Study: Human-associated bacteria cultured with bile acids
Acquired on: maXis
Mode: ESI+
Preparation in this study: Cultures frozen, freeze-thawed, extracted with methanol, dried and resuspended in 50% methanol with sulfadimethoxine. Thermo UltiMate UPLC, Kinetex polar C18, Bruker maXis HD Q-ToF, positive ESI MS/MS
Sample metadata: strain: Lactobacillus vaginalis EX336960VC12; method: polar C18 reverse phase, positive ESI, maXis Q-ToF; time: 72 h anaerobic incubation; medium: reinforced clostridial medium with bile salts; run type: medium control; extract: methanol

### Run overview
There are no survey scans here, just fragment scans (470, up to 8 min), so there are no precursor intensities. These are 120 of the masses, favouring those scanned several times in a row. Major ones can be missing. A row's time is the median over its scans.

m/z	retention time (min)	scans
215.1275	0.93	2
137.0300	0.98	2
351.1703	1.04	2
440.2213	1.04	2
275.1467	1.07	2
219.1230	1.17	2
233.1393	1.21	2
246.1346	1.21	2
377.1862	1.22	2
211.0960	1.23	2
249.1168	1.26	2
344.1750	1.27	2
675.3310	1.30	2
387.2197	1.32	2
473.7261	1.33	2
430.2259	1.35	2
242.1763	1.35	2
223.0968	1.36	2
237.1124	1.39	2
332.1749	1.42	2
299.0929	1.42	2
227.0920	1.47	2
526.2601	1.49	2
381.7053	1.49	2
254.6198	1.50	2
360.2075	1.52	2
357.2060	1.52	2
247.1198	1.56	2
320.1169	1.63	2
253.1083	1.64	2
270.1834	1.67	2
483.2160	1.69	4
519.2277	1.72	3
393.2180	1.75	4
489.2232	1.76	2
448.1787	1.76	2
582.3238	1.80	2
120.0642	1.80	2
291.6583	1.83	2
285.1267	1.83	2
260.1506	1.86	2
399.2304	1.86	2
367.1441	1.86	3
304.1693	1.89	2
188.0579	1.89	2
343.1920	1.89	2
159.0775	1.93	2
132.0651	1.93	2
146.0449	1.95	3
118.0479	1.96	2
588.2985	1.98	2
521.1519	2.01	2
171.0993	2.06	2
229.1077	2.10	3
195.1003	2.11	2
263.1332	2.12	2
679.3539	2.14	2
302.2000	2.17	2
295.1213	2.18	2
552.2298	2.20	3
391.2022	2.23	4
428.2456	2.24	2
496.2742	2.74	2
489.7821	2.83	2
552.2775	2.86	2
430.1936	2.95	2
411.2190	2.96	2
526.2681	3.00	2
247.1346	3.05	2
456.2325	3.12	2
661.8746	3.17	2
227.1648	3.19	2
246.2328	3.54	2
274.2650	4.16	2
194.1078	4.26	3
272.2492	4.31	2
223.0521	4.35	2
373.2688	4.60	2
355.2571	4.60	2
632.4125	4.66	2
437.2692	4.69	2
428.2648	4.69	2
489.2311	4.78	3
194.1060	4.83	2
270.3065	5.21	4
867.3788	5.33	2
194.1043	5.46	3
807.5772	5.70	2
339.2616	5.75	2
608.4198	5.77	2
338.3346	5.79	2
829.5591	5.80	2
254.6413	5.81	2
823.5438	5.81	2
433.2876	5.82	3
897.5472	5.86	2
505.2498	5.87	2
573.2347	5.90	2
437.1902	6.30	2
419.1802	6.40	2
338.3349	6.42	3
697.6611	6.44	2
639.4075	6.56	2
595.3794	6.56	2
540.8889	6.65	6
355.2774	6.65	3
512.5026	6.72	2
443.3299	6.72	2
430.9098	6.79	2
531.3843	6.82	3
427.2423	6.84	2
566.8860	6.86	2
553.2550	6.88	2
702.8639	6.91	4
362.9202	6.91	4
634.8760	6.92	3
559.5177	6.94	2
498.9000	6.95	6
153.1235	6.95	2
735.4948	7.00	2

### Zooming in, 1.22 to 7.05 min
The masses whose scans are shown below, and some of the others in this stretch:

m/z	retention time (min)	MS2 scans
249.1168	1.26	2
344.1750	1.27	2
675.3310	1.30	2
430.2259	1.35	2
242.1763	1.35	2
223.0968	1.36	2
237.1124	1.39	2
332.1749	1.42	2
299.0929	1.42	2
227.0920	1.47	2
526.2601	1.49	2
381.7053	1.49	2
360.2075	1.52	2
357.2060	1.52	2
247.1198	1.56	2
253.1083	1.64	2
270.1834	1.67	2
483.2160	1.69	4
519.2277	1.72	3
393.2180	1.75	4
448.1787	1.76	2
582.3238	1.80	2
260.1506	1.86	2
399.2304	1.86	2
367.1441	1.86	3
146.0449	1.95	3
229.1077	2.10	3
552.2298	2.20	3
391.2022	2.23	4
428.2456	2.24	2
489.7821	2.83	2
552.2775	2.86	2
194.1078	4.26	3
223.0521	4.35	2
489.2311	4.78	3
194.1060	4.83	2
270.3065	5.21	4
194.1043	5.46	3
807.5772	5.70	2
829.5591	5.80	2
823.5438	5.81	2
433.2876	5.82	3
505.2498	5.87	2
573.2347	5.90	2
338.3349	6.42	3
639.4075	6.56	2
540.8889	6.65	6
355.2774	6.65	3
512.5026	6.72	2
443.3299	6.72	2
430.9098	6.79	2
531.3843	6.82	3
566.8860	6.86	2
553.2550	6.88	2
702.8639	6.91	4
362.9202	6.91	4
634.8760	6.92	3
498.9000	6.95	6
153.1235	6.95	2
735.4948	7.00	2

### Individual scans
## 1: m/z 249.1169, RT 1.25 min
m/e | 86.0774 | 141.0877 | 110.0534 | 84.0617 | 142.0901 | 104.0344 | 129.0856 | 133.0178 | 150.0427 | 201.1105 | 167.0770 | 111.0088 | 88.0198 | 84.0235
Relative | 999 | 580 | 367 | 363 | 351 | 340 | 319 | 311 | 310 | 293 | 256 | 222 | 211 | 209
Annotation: No annotation.

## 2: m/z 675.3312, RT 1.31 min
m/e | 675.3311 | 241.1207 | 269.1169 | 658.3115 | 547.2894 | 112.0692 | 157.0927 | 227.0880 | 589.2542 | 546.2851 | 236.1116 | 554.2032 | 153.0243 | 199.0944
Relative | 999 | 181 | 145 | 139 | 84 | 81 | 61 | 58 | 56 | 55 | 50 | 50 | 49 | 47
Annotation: Likely formula C27H46N8O12 ([M+H]+, ion C27H47N8O12+). A better scan would help confirm this. (p = 0.78).
Peak assignments: 675.3311: C27H47N8O12+ (precursor) | 589.2542: C22H37N8O11+ (loss of C5H10O) | 269.1169: C17H17O3+ | 199.0944: C6H11N6O2+
Candidates for C27H46N8O12 [M+H]+, with the chance of each: CC(C)CC(NC(=O)C(CCC(=O)O)NC(=O)C(N)CCCN=C(N)N)C(=O)NC(CCC(=O)O)C(=O)NC(CCC(=O)O)C(=O)O, p=0.12 | CCC(C)C(NC(=O)C(CCC(=O)O)NC(=O)C(N)CCCNC(=N)N)C(=O)NC(CCC(=O)O)C(=O)NC(CCC(=O)O)C(=O)O (in silico), p=0.03 | none of these, p=0.85

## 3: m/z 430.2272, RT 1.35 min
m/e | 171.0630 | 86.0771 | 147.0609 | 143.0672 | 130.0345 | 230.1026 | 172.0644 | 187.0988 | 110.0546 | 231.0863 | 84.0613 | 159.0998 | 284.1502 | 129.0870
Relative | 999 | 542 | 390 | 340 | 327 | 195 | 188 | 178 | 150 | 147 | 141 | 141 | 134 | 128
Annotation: Ion formula probably C18H32N5O7+. A better scan would help confirm this.

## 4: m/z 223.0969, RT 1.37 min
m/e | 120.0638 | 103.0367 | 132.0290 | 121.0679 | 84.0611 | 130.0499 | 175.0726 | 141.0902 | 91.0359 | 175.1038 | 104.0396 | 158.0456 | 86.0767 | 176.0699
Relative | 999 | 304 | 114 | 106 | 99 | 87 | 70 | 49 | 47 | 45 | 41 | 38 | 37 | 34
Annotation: Ion formula probably C12H15O4+. The call may need more than this one scan. Much of the strong signal is not assigned to this ion.

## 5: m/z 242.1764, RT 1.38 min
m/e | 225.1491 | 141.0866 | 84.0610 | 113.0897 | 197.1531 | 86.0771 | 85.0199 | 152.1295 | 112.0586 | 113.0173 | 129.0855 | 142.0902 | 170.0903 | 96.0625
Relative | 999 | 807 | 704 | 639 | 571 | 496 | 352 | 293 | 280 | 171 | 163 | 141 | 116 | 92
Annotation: Ion formula probably C13H24NO3+. Much of the strong signal is not assigned to this ion.

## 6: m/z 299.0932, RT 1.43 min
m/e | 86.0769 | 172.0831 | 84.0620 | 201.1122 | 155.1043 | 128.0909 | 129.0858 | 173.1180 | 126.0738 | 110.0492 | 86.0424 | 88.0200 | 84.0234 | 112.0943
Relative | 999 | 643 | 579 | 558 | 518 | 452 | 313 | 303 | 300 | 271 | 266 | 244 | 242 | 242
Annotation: Unassigned.

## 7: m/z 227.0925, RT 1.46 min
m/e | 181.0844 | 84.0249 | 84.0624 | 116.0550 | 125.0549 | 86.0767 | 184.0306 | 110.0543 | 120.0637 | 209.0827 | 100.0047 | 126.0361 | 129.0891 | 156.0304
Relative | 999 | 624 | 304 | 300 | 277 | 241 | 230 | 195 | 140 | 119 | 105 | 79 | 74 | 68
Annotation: Ion formula probably C11H15O5+. The call may need more than this one scan. Much of the strong signal is not assigned to this ion.

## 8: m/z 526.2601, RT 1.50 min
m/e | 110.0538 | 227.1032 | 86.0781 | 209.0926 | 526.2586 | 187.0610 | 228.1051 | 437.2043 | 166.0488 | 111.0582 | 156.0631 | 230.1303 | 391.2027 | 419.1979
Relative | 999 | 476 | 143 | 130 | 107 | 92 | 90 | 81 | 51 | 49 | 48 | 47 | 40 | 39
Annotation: Ion formula probably C22H36N7O8+. A better scan would help confirm this. Much of the strong signal is not assigned to this ion.

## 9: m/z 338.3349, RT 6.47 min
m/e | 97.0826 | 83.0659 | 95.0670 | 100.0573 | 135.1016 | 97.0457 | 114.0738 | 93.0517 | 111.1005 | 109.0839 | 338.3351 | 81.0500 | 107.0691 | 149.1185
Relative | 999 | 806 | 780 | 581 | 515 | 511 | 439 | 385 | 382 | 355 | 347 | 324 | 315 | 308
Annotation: Small ions: 135.1016 C6H15O3+.

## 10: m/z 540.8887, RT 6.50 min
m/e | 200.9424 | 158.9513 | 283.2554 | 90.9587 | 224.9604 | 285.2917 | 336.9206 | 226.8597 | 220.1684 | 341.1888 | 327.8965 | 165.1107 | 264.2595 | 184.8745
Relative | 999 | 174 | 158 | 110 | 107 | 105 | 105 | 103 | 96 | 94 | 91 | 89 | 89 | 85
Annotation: Reads as inorganic or metal-containing ion. A better scan would help confirm this. (p = 0.76)

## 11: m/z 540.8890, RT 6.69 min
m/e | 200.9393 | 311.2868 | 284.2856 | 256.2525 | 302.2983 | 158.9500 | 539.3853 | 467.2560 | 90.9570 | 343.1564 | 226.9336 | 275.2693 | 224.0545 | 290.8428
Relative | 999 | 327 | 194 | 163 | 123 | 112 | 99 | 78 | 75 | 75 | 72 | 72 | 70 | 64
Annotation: Reads as inorganic or metal-containing ion. A better scan would help confirm this. (p = 0.70)

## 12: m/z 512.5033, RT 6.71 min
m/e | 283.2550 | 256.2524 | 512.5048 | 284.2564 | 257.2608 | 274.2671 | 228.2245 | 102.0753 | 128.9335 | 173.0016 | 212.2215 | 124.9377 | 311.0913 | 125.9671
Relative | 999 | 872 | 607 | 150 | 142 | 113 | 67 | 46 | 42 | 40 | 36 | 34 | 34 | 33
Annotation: Ion formula C32H66NO3+; adduct and structure open. A better scan would help confirm this. Much of the strong signal is not assigned to this ion.

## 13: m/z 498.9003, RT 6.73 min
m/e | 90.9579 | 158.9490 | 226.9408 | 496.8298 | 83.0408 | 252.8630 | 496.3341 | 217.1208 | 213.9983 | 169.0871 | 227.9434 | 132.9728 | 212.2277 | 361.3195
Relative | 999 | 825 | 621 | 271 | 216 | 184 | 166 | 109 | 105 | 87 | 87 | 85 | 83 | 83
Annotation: Reads as salt cluster ion. (p = 0.80)

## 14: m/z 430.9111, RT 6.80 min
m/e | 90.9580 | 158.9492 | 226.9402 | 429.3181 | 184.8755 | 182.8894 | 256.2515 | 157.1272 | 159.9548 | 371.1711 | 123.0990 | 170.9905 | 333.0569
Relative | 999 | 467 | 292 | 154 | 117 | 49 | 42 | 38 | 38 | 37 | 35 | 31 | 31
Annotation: Reads as salt cluster ion. (p = 0.80)

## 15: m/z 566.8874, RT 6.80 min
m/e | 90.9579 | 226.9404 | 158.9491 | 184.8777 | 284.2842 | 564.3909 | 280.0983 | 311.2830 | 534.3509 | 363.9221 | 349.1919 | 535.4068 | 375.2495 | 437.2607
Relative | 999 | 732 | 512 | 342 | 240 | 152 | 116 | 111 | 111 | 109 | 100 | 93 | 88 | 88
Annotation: Reads as salt cluster ion. A better scan would help confirm this. (p = 0.74)

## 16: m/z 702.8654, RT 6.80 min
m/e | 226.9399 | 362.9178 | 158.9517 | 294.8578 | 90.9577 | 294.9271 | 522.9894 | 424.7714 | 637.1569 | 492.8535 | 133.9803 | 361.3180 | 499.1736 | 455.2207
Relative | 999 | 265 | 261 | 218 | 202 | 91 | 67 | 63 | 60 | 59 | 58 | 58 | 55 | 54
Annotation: Reads as salt cluster ion. A better scan would help confirm this. (p = 0.64)

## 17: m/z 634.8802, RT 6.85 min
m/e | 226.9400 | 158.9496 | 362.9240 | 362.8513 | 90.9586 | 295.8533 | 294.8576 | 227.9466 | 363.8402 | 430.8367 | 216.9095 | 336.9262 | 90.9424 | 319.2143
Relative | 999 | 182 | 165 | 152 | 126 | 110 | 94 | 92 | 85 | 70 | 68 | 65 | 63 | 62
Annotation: Reads as salt cluster ion. (p = 0.65)

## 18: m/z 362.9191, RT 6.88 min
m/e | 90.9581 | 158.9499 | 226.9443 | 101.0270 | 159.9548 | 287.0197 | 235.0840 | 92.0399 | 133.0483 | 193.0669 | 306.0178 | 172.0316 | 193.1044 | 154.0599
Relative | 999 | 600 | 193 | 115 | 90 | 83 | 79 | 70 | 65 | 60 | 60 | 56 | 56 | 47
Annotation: Reads as inorganic or metal-containing ion. A better scan would help confirm this. (p = 0.69)

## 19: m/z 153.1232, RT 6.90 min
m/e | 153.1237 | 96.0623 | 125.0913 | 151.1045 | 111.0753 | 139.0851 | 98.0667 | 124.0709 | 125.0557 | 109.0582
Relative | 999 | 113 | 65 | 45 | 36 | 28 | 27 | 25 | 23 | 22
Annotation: Mass differences fit C2H4 to 125.0913, C3H6 to 111.0753.

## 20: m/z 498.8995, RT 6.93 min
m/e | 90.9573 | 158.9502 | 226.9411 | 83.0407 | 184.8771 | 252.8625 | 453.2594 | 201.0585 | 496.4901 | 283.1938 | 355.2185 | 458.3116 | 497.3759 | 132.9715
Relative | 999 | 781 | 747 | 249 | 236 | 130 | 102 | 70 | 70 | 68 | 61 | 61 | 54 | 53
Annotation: Reads as salt cluster ion. (p = 0.80)

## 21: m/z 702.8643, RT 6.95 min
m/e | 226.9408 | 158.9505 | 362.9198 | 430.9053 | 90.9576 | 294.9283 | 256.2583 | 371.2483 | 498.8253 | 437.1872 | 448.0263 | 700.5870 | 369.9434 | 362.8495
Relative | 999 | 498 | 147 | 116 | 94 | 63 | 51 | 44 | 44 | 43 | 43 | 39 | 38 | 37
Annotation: Reads as salt cluster ion. A better scan would help confirm this. (p = 0.85)

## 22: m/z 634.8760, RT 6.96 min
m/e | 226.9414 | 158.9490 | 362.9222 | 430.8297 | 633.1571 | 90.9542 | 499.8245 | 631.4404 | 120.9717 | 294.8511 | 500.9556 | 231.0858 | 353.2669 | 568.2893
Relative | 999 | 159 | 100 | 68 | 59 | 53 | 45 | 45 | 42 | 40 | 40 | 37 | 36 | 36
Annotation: Reads as salt cluster ion. A better scan would help confirm this. (p = 0.78)

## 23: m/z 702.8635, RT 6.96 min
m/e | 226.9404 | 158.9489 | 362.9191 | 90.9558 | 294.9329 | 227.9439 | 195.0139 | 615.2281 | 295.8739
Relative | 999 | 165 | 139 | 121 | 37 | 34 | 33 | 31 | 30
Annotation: Reads as salt cluster ion. A better scan would help confirm this. (p = 0.85)

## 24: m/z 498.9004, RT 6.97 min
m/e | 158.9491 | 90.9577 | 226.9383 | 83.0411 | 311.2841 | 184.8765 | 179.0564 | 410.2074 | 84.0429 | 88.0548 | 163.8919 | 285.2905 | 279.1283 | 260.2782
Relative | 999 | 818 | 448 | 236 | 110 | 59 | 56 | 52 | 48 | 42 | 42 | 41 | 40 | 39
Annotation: Reads as salt cluster ion. (p = 0.80)

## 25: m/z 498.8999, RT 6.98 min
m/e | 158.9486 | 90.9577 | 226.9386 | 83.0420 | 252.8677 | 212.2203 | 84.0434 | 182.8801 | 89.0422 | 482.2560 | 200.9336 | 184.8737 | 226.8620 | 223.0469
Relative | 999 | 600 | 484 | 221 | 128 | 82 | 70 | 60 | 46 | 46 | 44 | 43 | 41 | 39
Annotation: Reads as salt cluster ion. (p = 0.80)

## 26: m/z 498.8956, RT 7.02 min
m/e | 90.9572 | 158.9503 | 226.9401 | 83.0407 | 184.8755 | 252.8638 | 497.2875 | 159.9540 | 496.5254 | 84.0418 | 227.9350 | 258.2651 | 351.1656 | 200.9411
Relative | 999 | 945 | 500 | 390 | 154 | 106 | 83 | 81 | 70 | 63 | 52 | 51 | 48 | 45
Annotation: Reads as inorganic or metal-containing ion. (p = 0.80)

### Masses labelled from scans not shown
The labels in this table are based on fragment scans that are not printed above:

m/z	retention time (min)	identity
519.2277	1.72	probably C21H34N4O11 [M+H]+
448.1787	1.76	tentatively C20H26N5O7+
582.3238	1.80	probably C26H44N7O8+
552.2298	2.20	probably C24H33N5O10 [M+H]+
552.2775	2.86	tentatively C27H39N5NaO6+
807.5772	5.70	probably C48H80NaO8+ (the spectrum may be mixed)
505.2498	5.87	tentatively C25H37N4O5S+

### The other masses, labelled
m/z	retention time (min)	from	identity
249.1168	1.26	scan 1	not assigned
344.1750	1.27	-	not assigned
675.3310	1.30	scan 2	probably C27H46N8O12 [M+H]+
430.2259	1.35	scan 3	tentatively C18H32N5O7+
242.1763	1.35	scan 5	tentatively C13H24NO3+ (the spectrum may be mixed)
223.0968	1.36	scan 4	tentatively C12H15O4+ (the spectrum may be mixed)
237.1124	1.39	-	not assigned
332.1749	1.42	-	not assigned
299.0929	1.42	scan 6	not assigned
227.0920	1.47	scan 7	tentatively C11H15O5+ (the spectrum may be mixed)
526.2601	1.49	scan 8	tentatively C22H36N7O8+ (the spectrum may be mixed)
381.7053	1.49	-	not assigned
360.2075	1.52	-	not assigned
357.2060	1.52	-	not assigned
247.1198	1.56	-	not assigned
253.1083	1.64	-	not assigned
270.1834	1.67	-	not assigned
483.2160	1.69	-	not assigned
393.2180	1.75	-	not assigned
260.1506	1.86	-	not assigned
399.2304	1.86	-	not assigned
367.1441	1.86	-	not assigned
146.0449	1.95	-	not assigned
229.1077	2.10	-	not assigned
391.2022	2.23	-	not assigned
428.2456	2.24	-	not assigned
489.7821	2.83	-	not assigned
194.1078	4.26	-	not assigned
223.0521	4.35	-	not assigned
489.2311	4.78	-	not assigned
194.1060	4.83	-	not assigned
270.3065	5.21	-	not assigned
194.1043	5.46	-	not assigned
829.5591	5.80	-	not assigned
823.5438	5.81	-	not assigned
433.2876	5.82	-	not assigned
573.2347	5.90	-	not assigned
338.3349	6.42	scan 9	not assigned
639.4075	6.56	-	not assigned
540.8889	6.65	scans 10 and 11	probably an inorganic or metal-containing ion
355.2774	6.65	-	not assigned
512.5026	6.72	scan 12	probably C32H66NO3+ (the spectrum may be mixed)
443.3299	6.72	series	likely a PEG-type polymer or detergent, one of a series with steps of C2H4O
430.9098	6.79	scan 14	probably a salt cluster ion
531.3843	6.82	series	likely a PEG-type polymer or detergent, one of a series with steps of C2H4O
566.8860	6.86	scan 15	probably a salt cluster ion
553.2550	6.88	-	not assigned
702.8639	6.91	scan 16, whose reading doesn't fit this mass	not assigned
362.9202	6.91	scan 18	probably an inorganic or metal-containing ion
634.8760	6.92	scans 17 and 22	probably a salt cluster ion
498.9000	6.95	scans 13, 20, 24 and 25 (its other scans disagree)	probably a salt cluster ion
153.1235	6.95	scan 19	not assigned
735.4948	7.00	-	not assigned